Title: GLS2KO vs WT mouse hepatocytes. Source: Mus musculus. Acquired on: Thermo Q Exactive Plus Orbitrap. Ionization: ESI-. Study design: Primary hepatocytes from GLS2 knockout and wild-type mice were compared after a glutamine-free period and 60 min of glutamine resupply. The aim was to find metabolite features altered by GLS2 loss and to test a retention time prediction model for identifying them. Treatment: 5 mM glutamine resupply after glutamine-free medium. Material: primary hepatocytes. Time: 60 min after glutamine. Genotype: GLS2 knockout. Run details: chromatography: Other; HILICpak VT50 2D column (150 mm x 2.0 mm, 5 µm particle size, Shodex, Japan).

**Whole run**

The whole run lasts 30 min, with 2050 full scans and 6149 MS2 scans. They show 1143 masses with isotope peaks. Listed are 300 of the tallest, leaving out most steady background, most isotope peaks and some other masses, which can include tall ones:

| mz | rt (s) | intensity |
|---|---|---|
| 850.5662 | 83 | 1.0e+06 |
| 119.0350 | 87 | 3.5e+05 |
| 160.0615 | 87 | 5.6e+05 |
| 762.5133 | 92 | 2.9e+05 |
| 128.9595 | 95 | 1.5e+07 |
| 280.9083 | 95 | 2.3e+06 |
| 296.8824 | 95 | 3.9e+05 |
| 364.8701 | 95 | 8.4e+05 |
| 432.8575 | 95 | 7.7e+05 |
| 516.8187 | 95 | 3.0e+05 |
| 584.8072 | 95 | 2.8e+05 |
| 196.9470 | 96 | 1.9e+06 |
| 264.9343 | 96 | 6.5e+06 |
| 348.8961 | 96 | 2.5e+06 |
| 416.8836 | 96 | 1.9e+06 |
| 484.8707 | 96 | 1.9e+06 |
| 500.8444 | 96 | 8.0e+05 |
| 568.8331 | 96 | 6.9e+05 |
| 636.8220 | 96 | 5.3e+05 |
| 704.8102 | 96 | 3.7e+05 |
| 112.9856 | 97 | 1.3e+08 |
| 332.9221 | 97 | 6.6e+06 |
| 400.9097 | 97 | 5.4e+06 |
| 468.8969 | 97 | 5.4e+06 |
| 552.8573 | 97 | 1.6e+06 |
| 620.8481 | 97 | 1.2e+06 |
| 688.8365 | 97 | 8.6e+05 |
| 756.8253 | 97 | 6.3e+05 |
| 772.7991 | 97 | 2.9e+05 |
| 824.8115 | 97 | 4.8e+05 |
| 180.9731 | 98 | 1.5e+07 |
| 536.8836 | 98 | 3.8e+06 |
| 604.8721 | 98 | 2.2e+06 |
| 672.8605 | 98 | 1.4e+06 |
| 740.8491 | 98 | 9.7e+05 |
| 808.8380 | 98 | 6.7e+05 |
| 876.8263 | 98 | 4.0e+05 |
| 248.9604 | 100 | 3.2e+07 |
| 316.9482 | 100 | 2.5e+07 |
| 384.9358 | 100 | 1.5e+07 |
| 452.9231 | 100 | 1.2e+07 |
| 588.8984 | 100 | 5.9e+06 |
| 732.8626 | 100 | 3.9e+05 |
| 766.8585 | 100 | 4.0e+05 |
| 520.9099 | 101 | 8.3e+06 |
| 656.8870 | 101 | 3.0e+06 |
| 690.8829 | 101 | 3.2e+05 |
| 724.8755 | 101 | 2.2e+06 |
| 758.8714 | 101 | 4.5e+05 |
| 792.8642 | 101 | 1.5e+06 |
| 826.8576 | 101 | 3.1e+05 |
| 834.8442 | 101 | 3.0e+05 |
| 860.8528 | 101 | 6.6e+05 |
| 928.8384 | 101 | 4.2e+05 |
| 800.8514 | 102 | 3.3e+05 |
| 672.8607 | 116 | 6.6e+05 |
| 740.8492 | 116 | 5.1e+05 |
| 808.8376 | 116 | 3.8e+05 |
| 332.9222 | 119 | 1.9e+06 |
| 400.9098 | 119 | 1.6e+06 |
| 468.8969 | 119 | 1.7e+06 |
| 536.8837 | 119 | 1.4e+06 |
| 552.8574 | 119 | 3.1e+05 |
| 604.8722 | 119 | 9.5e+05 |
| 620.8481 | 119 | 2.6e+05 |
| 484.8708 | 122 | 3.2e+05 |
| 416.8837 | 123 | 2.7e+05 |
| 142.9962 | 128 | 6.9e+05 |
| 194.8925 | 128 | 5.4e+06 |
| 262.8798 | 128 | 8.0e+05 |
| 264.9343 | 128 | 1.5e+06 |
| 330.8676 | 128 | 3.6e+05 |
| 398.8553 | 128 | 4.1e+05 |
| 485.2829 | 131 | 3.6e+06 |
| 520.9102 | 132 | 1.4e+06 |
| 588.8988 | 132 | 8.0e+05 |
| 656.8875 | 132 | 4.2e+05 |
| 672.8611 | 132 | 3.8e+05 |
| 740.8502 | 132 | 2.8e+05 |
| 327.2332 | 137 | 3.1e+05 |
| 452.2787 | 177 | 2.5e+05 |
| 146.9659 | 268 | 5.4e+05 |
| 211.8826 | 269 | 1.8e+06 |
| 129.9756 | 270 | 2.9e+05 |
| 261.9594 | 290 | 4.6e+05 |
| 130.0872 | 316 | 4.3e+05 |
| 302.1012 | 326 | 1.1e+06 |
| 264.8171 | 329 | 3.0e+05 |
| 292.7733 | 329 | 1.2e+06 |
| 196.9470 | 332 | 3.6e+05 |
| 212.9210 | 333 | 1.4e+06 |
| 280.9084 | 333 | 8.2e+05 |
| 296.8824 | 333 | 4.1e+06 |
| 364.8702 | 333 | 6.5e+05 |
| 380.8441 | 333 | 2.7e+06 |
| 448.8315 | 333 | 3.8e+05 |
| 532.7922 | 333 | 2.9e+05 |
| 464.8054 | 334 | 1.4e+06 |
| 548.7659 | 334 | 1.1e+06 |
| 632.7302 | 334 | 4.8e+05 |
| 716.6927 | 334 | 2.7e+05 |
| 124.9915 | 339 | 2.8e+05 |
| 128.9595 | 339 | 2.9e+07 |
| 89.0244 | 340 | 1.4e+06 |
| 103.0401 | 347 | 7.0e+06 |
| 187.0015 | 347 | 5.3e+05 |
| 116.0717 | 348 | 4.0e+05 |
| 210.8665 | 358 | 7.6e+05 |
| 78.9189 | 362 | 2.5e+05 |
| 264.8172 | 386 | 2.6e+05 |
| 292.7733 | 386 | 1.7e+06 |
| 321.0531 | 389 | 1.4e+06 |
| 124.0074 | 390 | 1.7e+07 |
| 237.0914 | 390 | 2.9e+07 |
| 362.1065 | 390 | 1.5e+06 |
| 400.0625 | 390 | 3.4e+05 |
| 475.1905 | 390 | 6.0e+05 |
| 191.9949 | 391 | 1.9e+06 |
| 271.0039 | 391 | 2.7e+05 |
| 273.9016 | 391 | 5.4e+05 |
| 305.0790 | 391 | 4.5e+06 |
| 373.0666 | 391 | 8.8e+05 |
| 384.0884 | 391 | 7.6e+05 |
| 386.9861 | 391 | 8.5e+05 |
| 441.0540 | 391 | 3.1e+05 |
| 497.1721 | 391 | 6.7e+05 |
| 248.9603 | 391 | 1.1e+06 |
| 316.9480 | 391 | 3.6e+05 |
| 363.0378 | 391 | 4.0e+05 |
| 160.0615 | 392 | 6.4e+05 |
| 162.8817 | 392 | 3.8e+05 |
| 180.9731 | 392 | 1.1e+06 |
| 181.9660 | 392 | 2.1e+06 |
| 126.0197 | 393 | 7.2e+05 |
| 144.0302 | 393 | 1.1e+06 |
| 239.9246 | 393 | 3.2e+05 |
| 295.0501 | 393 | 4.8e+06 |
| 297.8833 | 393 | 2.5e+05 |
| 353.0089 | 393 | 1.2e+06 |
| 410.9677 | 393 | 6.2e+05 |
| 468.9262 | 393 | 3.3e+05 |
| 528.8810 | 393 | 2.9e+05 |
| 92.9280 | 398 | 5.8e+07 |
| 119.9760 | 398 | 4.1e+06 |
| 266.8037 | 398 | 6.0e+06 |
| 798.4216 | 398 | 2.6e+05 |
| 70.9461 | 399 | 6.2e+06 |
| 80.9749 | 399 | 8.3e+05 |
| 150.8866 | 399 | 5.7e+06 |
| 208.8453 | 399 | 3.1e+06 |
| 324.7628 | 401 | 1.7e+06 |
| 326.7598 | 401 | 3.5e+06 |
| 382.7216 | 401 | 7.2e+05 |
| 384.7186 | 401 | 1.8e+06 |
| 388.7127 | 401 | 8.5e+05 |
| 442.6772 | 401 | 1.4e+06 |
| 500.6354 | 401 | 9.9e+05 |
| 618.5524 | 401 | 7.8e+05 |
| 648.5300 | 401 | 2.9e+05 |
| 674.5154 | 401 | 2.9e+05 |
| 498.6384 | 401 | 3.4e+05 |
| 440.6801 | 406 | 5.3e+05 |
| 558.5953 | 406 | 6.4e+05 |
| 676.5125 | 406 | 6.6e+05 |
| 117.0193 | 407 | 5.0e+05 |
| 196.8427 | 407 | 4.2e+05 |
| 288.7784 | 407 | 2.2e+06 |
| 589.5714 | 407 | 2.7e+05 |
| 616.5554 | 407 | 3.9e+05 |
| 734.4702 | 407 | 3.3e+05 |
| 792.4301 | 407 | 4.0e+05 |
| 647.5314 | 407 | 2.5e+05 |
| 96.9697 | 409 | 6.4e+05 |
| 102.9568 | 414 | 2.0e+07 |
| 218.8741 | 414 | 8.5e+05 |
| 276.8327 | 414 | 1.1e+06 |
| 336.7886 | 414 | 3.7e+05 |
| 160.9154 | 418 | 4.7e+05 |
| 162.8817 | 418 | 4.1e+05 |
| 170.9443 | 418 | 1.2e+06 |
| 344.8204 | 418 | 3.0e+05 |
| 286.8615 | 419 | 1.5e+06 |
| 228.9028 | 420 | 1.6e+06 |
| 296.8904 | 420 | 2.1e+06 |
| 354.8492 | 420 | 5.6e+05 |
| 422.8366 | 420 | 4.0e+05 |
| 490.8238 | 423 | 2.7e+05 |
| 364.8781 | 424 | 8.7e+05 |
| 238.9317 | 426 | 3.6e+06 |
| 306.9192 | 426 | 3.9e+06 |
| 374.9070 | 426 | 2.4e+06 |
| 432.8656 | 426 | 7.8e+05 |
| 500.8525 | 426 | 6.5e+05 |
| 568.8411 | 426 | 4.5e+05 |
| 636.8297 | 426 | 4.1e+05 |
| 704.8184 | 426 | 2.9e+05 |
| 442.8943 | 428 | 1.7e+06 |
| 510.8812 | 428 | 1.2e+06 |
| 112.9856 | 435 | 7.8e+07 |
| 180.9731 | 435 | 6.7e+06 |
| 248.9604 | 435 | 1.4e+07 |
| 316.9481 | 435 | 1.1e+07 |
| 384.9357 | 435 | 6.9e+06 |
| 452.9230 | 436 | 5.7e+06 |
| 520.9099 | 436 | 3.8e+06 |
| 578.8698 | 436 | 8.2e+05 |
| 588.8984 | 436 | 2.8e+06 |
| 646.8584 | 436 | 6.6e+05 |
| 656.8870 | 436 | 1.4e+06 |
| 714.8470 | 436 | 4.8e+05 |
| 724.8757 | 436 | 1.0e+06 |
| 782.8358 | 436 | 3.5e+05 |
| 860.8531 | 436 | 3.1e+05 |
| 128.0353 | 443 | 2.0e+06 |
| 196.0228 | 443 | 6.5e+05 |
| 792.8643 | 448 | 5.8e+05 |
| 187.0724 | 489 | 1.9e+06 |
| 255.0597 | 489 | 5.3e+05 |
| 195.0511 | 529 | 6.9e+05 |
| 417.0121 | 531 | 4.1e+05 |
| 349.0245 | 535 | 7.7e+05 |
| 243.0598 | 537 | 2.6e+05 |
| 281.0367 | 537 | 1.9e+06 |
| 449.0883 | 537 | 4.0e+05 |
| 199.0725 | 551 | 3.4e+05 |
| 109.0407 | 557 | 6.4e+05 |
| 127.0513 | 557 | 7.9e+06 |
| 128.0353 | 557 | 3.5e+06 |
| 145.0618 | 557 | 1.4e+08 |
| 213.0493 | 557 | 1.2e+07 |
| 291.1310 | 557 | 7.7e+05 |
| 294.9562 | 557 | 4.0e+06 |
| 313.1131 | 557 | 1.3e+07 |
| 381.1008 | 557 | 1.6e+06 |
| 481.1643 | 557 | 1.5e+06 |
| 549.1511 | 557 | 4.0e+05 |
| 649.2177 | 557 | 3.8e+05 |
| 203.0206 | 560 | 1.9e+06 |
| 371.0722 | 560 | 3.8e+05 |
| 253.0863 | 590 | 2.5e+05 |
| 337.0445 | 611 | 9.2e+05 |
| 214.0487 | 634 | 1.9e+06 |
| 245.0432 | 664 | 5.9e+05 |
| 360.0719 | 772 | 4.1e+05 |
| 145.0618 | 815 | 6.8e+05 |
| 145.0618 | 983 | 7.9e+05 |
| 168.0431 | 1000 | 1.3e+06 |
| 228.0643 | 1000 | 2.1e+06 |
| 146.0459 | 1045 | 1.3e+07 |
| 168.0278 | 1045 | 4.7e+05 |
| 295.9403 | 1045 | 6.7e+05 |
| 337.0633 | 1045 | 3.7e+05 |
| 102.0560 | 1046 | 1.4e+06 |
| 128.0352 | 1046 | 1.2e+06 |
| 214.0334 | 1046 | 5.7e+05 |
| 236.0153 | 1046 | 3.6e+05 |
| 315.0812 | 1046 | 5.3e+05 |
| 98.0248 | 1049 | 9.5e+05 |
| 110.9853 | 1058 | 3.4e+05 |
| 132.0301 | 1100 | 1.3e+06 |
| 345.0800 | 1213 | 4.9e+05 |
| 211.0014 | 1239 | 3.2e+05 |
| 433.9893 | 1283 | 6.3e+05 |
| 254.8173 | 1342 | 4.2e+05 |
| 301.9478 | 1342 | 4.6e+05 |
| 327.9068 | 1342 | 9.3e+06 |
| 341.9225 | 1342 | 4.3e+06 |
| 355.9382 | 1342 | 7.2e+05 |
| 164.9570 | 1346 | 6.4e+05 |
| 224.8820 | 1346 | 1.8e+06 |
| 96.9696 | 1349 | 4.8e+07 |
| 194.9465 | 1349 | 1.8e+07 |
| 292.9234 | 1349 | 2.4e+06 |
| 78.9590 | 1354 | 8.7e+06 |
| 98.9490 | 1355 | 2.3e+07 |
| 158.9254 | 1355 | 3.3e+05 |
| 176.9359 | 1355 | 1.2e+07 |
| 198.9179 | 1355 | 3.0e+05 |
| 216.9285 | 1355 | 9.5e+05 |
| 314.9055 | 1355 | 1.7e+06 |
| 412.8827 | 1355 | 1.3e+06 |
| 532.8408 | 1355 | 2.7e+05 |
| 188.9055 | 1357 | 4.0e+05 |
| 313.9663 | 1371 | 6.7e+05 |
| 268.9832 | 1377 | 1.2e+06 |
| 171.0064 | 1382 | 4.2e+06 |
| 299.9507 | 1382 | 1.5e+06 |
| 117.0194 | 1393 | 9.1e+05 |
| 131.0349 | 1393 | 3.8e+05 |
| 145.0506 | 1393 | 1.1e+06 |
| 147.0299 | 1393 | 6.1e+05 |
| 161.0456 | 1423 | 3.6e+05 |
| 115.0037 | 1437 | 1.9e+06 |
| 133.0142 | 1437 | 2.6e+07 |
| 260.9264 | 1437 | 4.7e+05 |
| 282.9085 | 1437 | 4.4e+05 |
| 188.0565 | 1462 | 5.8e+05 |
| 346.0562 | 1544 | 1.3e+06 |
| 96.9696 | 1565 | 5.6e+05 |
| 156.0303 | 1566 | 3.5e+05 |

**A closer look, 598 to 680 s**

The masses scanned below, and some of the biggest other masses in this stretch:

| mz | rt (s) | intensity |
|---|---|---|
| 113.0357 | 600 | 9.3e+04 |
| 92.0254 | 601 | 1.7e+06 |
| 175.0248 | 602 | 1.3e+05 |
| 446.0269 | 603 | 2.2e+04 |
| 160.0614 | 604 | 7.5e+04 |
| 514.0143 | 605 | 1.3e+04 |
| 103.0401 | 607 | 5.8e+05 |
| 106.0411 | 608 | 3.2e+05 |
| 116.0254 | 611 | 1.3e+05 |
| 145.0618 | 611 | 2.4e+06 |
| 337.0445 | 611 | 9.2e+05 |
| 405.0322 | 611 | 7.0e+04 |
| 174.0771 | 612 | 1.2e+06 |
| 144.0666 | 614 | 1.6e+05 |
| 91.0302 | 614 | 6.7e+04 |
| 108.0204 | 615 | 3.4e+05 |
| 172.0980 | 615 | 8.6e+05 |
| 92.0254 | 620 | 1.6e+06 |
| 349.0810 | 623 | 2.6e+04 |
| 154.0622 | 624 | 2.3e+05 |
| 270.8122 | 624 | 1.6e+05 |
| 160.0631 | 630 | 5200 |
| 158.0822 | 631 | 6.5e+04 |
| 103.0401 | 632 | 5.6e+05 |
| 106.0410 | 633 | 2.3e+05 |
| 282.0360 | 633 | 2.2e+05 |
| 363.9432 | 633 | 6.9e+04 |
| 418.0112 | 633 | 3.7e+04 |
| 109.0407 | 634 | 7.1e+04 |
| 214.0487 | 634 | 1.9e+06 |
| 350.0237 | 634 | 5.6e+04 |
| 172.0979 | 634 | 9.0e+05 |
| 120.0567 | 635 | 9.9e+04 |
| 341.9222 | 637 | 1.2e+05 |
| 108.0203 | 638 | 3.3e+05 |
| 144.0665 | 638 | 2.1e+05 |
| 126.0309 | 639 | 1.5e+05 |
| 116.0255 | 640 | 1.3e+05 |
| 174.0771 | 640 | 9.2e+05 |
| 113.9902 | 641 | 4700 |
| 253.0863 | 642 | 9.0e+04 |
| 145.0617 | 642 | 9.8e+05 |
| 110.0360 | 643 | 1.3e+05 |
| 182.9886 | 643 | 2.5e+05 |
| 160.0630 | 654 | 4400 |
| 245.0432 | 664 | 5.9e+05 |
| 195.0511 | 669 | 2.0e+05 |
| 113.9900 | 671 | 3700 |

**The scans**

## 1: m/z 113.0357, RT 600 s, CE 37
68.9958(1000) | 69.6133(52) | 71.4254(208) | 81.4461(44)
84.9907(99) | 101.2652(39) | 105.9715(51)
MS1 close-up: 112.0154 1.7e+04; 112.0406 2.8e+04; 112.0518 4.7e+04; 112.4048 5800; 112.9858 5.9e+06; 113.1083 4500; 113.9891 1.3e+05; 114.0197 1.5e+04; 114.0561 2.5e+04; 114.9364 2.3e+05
C4H5N2O2-; most likely C4H6N2O2 as [M-H]-. No structure assigned. Much of the strong signal is not assigned to this ion. The spectrum may be mixed.

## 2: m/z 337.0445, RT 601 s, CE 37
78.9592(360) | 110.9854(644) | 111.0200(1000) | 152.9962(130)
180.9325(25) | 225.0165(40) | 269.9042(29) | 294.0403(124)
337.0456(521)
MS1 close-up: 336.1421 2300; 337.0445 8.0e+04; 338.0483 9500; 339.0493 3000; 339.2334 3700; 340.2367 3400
Tentatively COP(=O)(O)OCC1OC(n2ccc(=O)[nH]c2=O)C(O)C1O or a related isomer (C10H15N2O9P, [M-H]-). Class: Pyrimidine nucleotides.
Peaks: 78.9592 O3P-; 110.9854 CH4O4P-; 111.0200 C4H3N2O2-; 152.9962 C3H6O5P-; 225.0165 C6H10O7P-; 337.0456 C10H14N2O9P- precursor
Candidates for C10H15N2O9P [M-H]-, with the chance of each: 0.40 COP(=O)(O)OCC1OC(n2ccc(=O)[nH]c2=O)C(O)C1O; 0.60 none of these

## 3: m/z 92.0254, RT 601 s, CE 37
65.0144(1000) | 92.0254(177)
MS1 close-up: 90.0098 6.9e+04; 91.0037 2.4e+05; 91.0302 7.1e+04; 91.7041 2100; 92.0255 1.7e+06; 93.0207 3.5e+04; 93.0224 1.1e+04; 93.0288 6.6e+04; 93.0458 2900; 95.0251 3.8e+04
The ion is C4H2N3-. Class: Organonitrogen compounds. Possibly formed in the source.
Peaks: 65.0144 C3HN2- loss of HCN; 92.0254 C4H2N3- precursor

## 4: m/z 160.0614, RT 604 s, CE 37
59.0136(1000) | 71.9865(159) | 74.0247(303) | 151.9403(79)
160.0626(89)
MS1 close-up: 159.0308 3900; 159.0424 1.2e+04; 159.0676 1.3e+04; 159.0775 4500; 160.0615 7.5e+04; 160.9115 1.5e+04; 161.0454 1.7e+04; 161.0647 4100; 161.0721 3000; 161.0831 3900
The ion is C6H10NO4-.
Peaks: 59.0136 C2H3O2-; 74.0247 C2H4NO2- loss of C4H6O2; 160.0626 C6H10NO4- precursor

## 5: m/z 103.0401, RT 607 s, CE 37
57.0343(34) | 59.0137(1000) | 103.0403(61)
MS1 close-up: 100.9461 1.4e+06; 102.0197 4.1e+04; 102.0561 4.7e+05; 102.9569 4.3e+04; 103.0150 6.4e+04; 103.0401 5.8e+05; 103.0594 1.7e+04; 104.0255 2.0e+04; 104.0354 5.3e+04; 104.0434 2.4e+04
The ion is C4H7O3-.
Peaks: 59.0137 C2H3O2- loss of C2H4O; 103.0403 C4H7O3- precursor

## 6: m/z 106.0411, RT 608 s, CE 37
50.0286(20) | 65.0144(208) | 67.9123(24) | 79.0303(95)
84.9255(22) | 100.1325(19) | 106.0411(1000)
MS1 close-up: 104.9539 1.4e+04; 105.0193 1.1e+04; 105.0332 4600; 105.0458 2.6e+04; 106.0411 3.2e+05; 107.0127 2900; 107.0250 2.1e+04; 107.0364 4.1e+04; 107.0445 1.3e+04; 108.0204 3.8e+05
C5H4N3-; most likely C5H5N3 as [M-H]-. No structure assigned.
Peaks: 65.0144 C3HN2- loss of C2H3N; 79.0303 C4H3N2- loss of HCN; 106.0411 C5H4N3- precursor

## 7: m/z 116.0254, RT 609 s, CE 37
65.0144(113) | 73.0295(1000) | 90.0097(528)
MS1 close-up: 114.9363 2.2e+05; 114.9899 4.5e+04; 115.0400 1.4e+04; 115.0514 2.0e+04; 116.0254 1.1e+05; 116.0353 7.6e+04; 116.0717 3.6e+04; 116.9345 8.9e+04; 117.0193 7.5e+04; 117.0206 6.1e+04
Best ion formula, uncertain: C6H2N3-. Much of the strong signal is not assigned to this ion. The spectrum may be mixed.

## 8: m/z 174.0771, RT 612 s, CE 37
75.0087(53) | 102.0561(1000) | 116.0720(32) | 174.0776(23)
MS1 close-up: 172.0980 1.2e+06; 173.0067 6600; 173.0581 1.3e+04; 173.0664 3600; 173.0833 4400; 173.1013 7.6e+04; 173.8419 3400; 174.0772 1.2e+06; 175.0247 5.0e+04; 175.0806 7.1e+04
C7H12NO4-; most likely C7H13NO4 as [M-H]-. No structure assigned. Class: Carboxylic acids and derivatives.
Peaks: 75.0087 C2H3O3- loss of C5H9NO; 102.0561 C4H8NO2- loss of C3H4O2; 174.0776 C7H12NO4- precursor

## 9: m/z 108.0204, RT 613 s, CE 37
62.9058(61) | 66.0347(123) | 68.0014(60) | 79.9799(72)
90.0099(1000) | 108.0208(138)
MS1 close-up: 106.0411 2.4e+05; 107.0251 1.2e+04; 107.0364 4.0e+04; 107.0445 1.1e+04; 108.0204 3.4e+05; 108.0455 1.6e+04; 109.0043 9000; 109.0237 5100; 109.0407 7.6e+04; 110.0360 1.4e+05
C4H2N3O-; most likely C4H3N3O as [M-H]-. No structure assigned.
Peaks: 90.0099 C4N3- loss of H2O; 108.0208 C4H2N3O- precursor

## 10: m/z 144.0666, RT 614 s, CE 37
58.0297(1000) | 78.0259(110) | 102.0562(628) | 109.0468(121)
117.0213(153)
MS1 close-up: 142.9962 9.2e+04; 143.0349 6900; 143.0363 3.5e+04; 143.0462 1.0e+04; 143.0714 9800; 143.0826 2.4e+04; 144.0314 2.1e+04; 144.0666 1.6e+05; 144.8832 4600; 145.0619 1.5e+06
C6H10NO3-; most likely C6H11NO3 as [M-H]-. No structure assigned. Class: Carboxylic acids and derivatives.
Peaks: 58.0297 C2H4NO- loss of C4H6O2; 102.0562 C4H8NO2- loss of C2H2O
Candidates for C6H11NO3 [M-H]-, with the chance of each: 0.31 4-acetamidobutanoate, CC(=O)NCCCC(=O)O; 0.12 3-acetamidobutanoic acid, CC(=O)NC(C)CC(=O)O; 0.06 2-acetamidobutanoic acid, CCC(NC(C)=O)C(=O)O; 0.51 none of these

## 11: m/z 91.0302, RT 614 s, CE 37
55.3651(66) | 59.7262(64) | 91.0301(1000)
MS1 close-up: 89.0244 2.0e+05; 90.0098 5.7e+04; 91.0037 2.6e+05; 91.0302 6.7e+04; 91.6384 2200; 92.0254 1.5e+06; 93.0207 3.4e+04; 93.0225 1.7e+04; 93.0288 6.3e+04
The ion is C5H3N2-. Another ion of the same compound would help confirm this. The spectrum may be mixed.

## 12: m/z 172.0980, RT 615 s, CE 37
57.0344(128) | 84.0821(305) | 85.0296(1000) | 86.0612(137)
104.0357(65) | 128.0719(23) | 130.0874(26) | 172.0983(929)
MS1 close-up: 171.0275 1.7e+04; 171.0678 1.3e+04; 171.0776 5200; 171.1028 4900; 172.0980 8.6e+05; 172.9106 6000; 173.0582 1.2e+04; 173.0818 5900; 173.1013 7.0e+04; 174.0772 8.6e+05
C8H14NO3-; most likely C8H15NO3 as [M-H]-. No structure assigned.
Peaks: 57.0344 C3H5O-; 84.0821 C5H10N- loss of C3H4O3; 85.0296 C4H5O2- loss of C4H9NO; 86.0612 C4H8NO- loss of C4H6O2; 104.0357 C3H6NO3- loss of C5H8; 172.0983 C8H14NO3- precursor
Candidates for C8H15NO3 [M-H]-, with the chance of each: 0.33 CC(C)(C(=O)O)N1CCOCC1; 0.67 none of these

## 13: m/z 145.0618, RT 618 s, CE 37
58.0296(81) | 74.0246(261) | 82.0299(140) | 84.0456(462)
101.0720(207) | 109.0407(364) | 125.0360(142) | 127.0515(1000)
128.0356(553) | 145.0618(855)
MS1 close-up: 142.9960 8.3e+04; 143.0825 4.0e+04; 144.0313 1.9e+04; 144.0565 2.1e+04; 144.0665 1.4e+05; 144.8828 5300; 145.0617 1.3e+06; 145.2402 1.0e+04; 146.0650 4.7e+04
Glutamine, C5H10N2O3, [M-H]-, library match (level 2). SMILES N=C(O)CCC(N)C(=O)O Ambiguous: Ala-gly (CC(N)C(=O)NCC(=O)O) fits too. Class: Organic acids and derivatives > Carboxylic acids and derivatives.
Peaks: 58.0296 C2H4NO- loss of C3H5NO2; 74.0246 C2H4NO2- loss of C3H5NO; 84.0456 C4H6NO- loss of CH3NO2; 101.0720 C4H9N2O- loss of CO2; 109.0407 C5H5N2O- loss of 2 H2O; 127.0515 C5H7N2O2- loss of H2O; 128.0356 C5H6NO3- loss of NH3; 145.0618 C5H9N2O3- precursor

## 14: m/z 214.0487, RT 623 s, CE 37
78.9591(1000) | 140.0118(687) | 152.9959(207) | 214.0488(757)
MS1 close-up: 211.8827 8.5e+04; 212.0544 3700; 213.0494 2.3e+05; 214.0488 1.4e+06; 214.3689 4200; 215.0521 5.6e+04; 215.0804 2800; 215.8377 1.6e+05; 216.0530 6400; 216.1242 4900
The ion is C5H13NO6P-. Class: Glycerophospholipids.
Peaks: 78.9591 O3P-; 140.0118 C2H7NO4P- loss of C3H6O2; 152.9959 C3H6O5P- loss of C2H7NO; 214.0488 C5H13NO6P- precursor

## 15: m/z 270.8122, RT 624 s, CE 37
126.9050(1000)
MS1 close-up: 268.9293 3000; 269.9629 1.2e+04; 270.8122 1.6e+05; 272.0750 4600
Likely inorganic or metal-containing ion.

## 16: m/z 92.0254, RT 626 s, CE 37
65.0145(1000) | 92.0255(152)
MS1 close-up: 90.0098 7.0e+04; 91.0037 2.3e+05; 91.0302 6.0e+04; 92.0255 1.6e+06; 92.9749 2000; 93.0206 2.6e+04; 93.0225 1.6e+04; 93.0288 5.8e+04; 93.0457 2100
C4H2N3-; most likely C4H3N3 as [M-H]-. No structure assigned. Class: Organonitrogen compounds.
Peaks: 65.0145 C3HN2- loss of HCN; 92.0255 C4H2N3- precursor
Candidates for C4H3N3 [M-H]-, with the chance of each: 0.29 2-(aminomethylidene)propanedinitrile, N#CC(C#N)=CN; 0.05 2-aminobut-2-enedinitrile, N#CC=C(N)C#N; 0.04 1H-pyrazole-4-carbonitrile, N#Cc1cn[nH]c1; 0.62 none of these

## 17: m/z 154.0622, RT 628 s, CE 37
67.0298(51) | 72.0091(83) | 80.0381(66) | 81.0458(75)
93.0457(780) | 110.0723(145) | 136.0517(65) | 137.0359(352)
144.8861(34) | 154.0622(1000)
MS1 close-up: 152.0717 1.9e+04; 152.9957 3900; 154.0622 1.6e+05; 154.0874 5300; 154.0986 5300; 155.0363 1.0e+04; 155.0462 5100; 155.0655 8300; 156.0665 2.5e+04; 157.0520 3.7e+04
histidine, C6H9N3O2, [M-H]-, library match (level 2). SMILES NC(Cc1cnc[nH]1)C(=O)O. Class: Organic acids and derivatives > Carboxylic acids and derivatives.
Peaks: 72.0091 C2H2NO2- loss of C4H6N2; 81.0458 C4H5N2- loss of C2H3NO2; 93.0457 C5H5N2- loss of CH3NO2; 110.0723 C5H8N3- loss of CO2; 136.0517 C6H6N3O- loss of H2O; 137.0359 C6H5N2O2- loss of NH3; 154.0622 C6H8N3O2- precursor

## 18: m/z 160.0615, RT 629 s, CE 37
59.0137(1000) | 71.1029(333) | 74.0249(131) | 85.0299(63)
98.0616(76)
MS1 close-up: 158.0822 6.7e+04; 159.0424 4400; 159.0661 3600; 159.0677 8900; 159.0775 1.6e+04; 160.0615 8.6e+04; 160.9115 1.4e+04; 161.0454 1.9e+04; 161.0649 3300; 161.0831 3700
The ion is C6H10NO4-.
Peaks: 59.0137 C2H3O2-; 74.0249 C2H4NO2- loss of C4H6O2; 85.0299 C4H5O2- loss of C2H5NO2; 98.0616 C5H8NO- loss of CH2O3

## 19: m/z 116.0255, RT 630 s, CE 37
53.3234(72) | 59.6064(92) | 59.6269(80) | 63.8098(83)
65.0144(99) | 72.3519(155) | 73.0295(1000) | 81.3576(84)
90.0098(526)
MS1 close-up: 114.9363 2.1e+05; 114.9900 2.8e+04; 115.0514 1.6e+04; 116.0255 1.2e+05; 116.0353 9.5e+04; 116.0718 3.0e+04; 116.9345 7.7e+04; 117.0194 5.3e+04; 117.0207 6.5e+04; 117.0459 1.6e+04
Best ion formula, uncertain: C6H2N3-. Much of the strong signal is not assigned to this ion. The spectrum may be mixed.

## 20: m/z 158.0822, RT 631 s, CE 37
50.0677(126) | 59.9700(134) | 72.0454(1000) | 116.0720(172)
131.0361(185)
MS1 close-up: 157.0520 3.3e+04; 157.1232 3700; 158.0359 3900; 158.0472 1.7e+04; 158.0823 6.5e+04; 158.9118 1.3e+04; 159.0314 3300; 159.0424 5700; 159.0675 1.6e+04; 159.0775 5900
C7H12NO3-; most likely C7H13NO3 as [M-H]-. No structure assigned.
Peaks: 72.0454 C3H6NO- loss of C4H6O2; 116.0720 C5H10NO2- loss of C2H2O

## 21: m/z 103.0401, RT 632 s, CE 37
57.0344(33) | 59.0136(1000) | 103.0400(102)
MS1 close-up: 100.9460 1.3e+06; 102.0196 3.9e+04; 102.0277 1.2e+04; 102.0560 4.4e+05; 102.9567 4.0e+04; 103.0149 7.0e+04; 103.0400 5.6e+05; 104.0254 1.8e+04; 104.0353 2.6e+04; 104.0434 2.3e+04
The ion is C4H7O3-.
Peaks: 59.0136 C2H3O2- loss of C2H4O; 103.0400 C4H7O3- precursor

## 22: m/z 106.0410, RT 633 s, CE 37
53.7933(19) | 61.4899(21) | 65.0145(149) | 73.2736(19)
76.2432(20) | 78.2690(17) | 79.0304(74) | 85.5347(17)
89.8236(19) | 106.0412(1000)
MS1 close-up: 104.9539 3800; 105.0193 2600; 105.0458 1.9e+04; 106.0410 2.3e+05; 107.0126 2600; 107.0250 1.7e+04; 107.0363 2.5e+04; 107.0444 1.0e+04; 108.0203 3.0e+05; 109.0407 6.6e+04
C5H4N3-; most likely C5H5N3 as [M-H]-. No structure assigned.
Peaks: 65.0145 C3HN2- loss of C2H3N; 79.0304 C4H3N2- loss of HCN; 106.0412 C5H4N3- precursor

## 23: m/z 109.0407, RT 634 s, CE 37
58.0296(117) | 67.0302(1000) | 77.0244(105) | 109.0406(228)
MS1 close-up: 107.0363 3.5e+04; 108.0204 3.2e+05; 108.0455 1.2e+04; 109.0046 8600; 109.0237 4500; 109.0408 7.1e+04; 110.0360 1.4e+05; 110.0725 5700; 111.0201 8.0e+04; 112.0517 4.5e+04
C5H5N2O-; most likely C5H6N2O as [M-H]-. No structure assigned.
Peaks: 67.0302 C3H3N2- loss of C2H2O; 109.0406 C5H5N2O- precursor
Candidates for C5H6N2O [M-H]-, with the chance of each: 0.16 1-Acetylimidazole, CC(=O)n1ccnc1; 0.84 none of these

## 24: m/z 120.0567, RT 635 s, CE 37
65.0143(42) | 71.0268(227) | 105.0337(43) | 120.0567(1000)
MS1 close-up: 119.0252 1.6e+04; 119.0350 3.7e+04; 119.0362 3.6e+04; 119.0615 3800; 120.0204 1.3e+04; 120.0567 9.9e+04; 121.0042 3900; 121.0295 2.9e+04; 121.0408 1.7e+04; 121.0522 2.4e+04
C6H6N3-; most likely C6H7N3 as [M-H]-. No structure assigned.

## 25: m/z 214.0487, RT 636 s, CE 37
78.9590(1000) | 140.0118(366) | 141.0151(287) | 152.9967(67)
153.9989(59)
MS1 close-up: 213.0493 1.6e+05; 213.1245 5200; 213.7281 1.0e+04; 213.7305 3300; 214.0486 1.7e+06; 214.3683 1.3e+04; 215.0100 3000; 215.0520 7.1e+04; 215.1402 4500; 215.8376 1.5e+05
The ion is C5H13NO6P-. Class: Glycerophospholipids.
Peaks: 78.9590 O3P-; 140.0118 C2H7NO4P- loss of C3H6O2; 152.9967 C3H6O5P- loss of C2H7NO

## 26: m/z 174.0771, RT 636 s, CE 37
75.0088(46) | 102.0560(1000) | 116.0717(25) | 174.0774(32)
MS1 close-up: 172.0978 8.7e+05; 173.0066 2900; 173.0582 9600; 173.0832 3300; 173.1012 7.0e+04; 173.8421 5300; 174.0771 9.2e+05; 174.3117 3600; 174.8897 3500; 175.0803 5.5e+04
C7H12NO4-; most likely C7H13NO4 as [M-H]-. No structure assigned. Class: Carboxylic acids and derivatives.
Peaks: 75.0088 C2H3O3- loss of C5H9NO; 102.0560 C4H8NO2- loss of C3H4O2; 174.0774 C7H12NO4- precursor

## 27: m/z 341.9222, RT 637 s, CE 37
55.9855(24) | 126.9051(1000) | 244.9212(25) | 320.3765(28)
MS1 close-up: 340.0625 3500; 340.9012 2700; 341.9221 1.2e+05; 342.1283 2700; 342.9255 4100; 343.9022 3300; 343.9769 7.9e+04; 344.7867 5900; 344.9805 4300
Likely inorganic or metal-containing ion.

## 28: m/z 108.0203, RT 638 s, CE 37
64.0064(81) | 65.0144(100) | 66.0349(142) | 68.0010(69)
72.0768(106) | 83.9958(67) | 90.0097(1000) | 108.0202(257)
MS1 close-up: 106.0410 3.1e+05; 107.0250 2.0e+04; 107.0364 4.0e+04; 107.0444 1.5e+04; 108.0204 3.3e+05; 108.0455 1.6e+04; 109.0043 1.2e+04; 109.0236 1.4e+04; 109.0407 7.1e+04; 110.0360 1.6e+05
C4H2N3O-; most likely C4H3N3O as [M-H]-. No structure assigned.
Peaks: 65.0144 C3HN2- loss of HNCO; 90.0097 C4N3- loss of H2O; 108.0202 C4H2N3O- precursor
Candidates for C4H3N3O [M-H]-, with the chance of each: 0.20 2-[amino(hydroxy)methylidene]propanedinitrile, N#CC(C#N)=C(N)O; 0.11 N#CCC(C#N)=NO (in silico); 0.07 2-[(hydroxyamino)methylidene]propanedinitrile, N#CC(C#N)=CNO; 0.62 none of these

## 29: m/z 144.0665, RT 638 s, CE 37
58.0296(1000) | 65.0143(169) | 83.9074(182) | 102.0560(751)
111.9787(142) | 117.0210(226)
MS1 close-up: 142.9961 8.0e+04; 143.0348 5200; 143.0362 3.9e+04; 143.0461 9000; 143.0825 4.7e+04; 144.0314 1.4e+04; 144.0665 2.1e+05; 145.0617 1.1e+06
C6H10NO3-; most likely C6H11NO3 as [M-H]-. No structure assigned. Class: Carboxylic acids and derivatives.
Peaks: 58.0296 C2H4NO- loss of C4H6O2; 102.0560 C4H8NO2- loss of C2H2O
Candidates for C6H11NO3 [M-H]-, with the chance of each: 0.30 4-acetamidobutanoate, CC(=O)NCCCC(=O)O; 0.12 3-acetamidobutanoic acid, CC(=O)NC(C)CC(=O)O; 0.06 2-acetamidobutanoic acid, CCC(NC(C)=O)C(=O)O; 0.52 none of these

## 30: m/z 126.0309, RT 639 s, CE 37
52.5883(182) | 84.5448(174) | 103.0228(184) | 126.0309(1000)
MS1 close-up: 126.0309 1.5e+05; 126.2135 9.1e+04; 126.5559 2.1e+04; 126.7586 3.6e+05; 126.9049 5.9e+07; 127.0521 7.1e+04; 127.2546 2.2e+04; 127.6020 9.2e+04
Best ion formula, uncertain: C4H4N3O2-. Another ion of the same compound would help confirm this. The spectrum may be mixed.

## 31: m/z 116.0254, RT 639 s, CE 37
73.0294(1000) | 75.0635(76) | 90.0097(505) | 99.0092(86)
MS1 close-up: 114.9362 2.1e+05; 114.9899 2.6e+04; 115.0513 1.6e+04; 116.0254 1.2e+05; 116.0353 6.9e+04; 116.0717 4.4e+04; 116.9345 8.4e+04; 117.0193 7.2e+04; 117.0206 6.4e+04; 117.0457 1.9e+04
The ion is C6H2N3-. This scan alone may not settle the call. Much of the strong signal is not assigned to this ion.

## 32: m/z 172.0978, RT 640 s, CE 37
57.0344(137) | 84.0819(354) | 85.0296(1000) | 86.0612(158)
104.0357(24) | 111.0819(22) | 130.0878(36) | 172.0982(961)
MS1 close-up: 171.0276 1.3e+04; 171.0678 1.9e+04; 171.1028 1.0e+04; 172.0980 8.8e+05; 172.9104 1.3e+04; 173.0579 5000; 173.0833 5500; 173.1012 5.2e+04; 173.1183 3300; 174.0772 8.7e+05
C8H14NO3-; most likely C8H15NO3 as [M-H]-. No structure assigned.
Peaks: 57.0344 C3H5O-; 84.0819 C5H10N- loss of C3H4O3; 85.0296 C4H5O2- loss of C4H9NO; 86.0612 C4H8NO- loss of C4H6O2; 172.0982 C8H14NO3- precursor
Candidates for C8H15NO3 [M-H]-, with the chance of each: 0.33 CC(C)(C(=O)O)N1CCOCC1; 0.67 none of these

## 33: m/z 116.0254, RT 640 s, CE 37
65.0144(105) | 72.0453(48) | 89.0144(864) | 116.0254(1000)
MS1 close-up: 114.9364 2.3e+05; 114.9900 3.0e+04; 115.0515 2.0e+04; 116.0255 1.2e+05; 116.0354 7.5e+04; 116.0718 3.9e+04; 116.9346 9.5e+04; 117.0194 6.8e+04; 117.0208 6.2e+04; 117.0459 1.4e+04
C6H2N3-; most likely C6H3N3 as [M-H]-. No structure assigned.
Candidates for C6H3N3 [M-H]-, with the chance of each: 0.06 prop-1-ene-1,1,3-tricarbonitrile, N#CCC=C(C#N)C#N; 0.03 1H-pyrrole-3,4-dicarbonitrile, N#Cc1c[nH]cc1C#N; 0.03 1H-pyrrole-2,3-dicarbonitrile, N#Cc1cc[nH]c1C#N; 0.88 none of these

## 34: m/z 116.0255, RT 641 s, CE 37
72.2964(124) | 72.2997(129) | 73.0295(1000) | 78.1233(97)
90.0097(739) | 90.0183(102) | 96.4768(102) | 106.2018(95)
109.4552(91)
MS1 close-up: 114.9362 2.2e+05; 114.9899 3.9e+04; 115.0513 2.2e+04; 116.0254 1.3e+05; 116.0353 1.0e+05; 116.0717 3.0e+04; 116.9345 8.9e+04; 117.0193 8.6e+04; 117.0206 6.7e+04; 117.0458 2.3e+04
The ion is C6H2N3-. This scan alone may not settle the call. Much of the strong signal is not assigned to this ion. The spectrum may be mixed.

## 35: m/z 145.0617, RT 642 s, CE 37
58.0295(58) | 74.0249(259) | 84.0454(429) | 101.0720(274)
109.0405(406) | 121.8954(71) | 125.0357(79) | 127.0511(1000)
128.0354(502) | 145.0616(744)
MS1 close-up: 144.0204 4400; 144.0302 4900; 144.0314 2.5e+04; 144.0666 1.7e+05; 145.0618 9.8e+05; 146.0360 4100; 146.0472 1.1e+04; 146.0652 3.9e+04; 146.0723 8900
C5H10N2O3, seen as [M-H]-. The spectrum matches Glutamine, C(N)(CCC(=N)O)C(=O)O (MSI level 2). Alternative with the same formula: Ala-gly (CC(N)C(=O)NCC(=O)O). (Organic acids and derivatives / Carboxylic acids and derivatives).
Peaks: 74.0249 C2H4NO2- loss of C3H5NO; 84.0454 C4H6NO- loss of CH3NO2; 101.0720 C4H9N2O- loss of CO2; 109.0405 C5H5N2O- loss of 2 H2O; 127.0511 C5H7N2O2- loss of H2O; 128.0354 C5H6NO3- loss of NH3; 145.0616 C5H9N2O3- precursor

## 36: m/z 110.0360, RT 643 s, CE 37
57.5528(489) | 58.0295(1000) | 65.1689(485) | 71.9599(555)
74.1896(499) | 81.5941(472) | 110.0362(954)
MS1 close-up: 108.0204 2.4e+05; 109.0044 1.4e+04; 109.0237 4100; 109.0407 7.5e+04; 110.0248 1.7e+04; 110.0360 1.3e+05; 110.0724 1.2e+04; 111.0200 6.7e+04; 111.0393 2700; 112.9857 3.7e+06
The ion is C4H4N3O-. Another ion of the same compound would help confirm this. Much of the strong signal is not assigned to this ion.

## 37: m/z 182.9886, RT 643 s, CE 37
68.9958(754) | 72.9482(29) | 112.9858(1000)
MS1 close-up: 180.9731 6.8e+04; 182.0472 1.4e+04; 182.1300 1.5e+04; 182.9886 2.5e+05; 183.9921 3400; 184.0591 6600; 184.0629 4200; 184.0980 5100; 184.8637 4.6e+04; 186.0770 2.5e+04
Best ion formula, uncertain: C3HF6O2-.
Peaks: 68.9958 CF3-; 112.9858 C2F3O2- loss of CHF3

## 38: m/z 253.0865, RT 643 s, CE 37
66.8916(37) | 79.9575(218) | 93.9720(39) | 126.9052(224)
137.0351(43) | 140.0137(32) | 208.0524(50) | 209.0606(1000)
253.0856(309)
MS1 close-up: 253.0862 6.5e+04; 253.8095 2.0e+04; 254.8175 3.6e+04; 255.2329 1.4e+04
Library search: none. Formula candidates: C16H13O3- 0.75; C8H17N2O5S- 0.22. Top candidate: [M-H]- of C16H14O3.

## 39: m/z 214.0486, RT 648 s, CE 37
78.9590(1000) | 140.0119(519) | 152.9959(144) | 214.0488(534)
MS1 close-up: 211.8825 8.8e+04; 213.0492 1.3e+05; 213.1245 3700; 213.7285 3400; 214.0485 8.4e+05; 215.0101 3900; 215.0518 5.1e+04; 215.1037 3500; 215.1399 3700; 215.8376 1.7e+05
The ion is C5H13NO6P-. Class: Glycerophospholipids.
Peaks: 78.9590 O3P-; 140.0119 C2H7NO4P- loss of C3H6O2; 152.9959 C3H6O5P- loss of C2H7NO; 214.0488 C5H13NO6P- precursor

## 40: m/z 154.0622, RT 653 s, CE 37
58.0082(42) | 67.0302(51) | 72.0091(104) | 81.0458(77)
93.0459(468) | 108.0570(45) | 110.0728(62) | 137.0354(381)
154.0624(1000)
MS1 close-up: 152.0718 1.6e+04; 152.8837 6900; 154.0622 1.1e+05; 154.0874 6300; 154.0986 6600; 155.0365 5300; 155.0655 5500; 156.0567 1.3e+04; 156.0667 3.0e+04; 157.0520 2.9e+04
Putatively histidine (C6H9N3O2, [M-H]-): NC(Cc1cnc[nH]1)C(=O)O. (Organic acids and derivatives / Carboxylic acids and derivatives).
Peaks: 67.0302 C3H3N2- loss of C3H5NO2; 72.0091 C2H2NO2- loss of C4H6N2; 81.0458 C4H5N2- loss of C2H3NO2; 93.0459 C5H5N2- loss of CH3NO2; 108.0570 C5H6N3- loss of CH2O2; 110.0728 C5H8N3- loss of CO2; 137.0354 C6H5N2O2- loss of NH3; 154.0624 C6H8N3O2- precursor

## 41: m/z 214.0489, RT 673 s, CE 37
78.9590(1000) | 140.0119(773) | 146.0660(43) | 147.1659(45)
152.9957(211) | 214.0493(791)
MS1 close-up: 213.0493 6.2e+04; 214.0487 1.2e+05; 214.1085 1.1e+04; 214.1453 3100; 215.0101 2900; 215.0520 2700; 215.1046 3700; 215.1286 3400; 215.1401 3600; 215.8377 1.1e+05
The ion is C5H13NO6P-. Class: Glycerophospholipids.
Peaks: 78.9590 O3P-; 140.0119 C2H7NO4P- loss of C3H6O2; 152.9957 C3H6O5P- loss of C2H7NO; 214.0493 C5H13NO6P- precursor

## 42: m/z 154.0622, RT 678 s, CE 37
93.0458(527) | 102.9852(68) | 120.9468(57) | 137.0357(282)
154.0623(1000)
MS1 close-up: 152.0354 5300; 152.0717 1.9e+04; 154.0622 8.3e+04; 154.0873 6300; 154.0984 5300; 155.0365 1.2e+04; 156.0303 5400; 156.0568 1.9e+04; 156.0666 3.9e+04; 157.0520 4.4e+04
The ion is C6H8N3O2-. Class: Carboxylic acids and derivatives.
Peaks: 93.0458 C5H5N2- loss of CH3NO2; 137.0357 C6H5N2O2- loss of NH3; 154.0623 C6H8N3O2- precursor

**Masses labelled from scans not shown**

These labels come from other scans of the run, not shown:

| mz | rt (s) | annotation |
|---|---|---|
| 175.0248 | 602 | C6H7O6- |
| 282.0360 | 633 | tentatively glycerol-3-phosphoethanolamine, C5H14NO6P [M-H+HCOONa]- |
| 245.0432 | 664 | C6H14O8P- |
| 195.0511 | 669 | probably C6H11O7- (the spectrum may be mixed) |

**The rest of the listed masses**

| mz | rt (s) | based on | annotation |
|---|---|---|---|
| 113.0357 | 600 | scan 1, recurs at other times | probably C4H6N2O2 [M-H]- (the spectrum may be mixed) (perhaps background, or a peak's tail) |
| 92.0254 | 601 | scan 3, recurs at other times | C4H2N3- (perhaps background, or a peak's tail) |
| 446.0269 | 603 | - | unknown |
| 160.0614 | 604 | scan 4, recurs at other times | C6H10NO4- (perhaps background, or a peak's tail) |
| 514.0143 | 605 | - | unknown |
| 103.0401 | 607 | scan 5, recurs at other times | C4H7O3- (perhaps background, or a peak's tail) |
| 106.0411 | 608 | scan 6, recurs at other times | probably C5H5N3 [M-H]- (perhaps background, or a peak's tail) |
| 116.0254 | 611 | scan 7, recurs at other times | tentatively C6H2N3- (the spectrum may be mixed) (perhaps background, or a peak's tail) |
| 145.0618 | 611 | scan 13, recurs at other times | putatively Glutamine or an isomer, C5H10N2O3 [M-H]- (perhaps background, or a peak's tail) |
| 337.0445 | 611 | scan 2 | tentatively COP(=O)(O)OCC1OC(n2ccc(=O)[nH]c2=O)C(O)C1O or an isomer, C10H15N2O9P [M-H]- |
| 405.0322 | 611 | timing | probably [M-H+HCOONa]- of the molecule that gives 337.0445 (tentatively COP(=O)(O)OCC1OC(n2ccc(=O)[nH]c2=O)C(O)C1O or an isomer) |
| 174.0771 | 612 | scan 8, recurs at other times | probably C7H13NO4 [M-H]- (perhaps background, or a peak's tail) |
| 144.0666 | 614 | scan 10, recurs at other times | probably C6H11NO3 [M-H]- (perhaps background, or a peak's tail) |
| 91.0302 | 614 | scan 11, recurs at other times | probably C5H3N2- (the spectrum may be mixed) (perhaps background, or a peak's tail) |
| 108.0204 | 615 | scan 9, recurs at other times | probably C4H3N3O [M-H]- (perhaps background, or a peak's tail) |
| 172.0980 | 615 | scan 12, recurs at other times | probably C8H15NO3 [M-H]- (perhaps background, or a peak's tail) |
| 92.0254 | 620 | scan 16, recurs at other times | probably C4H3N3 [M-H]- (perhaps background, or a peak's tail) |
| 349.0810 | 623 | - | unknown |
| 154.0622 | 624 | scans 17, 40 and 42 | putatively histidine, C6H9N3O2 [M-H]- |
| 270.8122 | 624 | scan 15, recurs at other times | probably an inorganic or metal-containing ion (perhaps background, or a peak's tail) |
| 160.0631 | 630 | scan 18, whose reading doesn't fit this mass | unknown |
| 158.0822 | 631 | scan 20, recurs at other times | probably C7H13NO3 [M-H]- (perhaps background, or a peak's tail) |
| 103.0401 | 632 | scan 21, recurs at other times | C4H7O3- (perhaps background, or a peak's tail) |
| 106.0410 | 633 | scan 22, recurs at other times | probably C5H5N3 [M-H]- (perhaps background, or a peak's tail) |
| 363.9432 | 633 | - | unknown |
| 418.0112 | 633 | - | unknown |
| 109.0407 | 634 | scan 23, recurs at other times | probably C5H6N2O [M-H]- (perhaps background, or a peak's tail) |
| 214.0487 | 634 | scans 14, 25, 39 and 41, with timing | probably [M-H]- of the molecule that gives 282.0360 (tentatively glycerol-3-phosphoethanolamine) |
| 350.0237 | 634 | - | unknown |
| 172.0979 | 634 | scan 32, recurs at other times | probably C8H15NO3 [M-H]- (perhaps background, or a peak's tail) |
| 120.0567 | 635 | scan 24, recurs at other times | probably C6H7N3 [M-H]- (perhaps background, or a peak's tail) |
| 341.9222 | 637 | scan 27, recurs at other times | probably an inorganic or metal-containing ion (perhaps background, or a peak's tail) |
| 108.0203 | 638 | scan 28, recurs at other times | probably C4H3N3O [M-H]- (perhaps background, or a peak's tail) |
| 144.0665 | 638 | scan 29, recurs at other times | probably C6H11NO3 [M-H]- (perhaps background, or a peak's tail) |
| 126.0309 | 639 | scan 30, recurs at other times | tentatively C4H4N3O2- (the spectrum may be mixed) (perhaps background, or a peak's tail) |
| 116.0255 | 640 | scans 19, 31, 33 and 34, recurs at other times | probably C6H3N3 [M-H]- (perhaps background, or a peak's tail) |
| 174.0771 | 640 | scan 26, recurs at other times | probably C7H13NO4 [M-H]- (perhaps background, or a peak's tail) |
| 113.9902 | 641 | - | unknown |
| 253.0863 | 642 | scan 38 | unknown |
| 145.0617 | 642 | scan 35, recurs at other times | putatively Glutamine or an isomer, C5H10N2O3 [M-H]- (perhaps background, or a peak's tail) |
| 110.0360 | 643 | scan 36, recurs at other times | probably C4H4N3O- (the spectrum may be mixed) (perhaps background, or a peak's tail) |
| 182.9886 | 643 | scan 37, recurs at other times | tentatively C3HF6O2- (perhaps background, or a peak's tail) |
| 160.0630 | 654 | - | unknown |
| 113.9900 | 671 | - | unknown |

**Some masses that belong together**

- At 611 s, 2 masses probably come from one molecule, tentatively COP(=O)(O)OCC1OC(n2ccc(=O)[nH]c2=O)C(O)C1O or an isomer (C10H15N2O9P): 337.0445 [M-H]- and 405.0322 [M-H+HCOONa]-.
- At 633 s, 2 masses probably come from one molecule, tentatively glycerol-3-phosphoethanolamine (C5H14NO6P): 282.0360 [M-H+HCOONa]- and 214.0487 [M-H]-.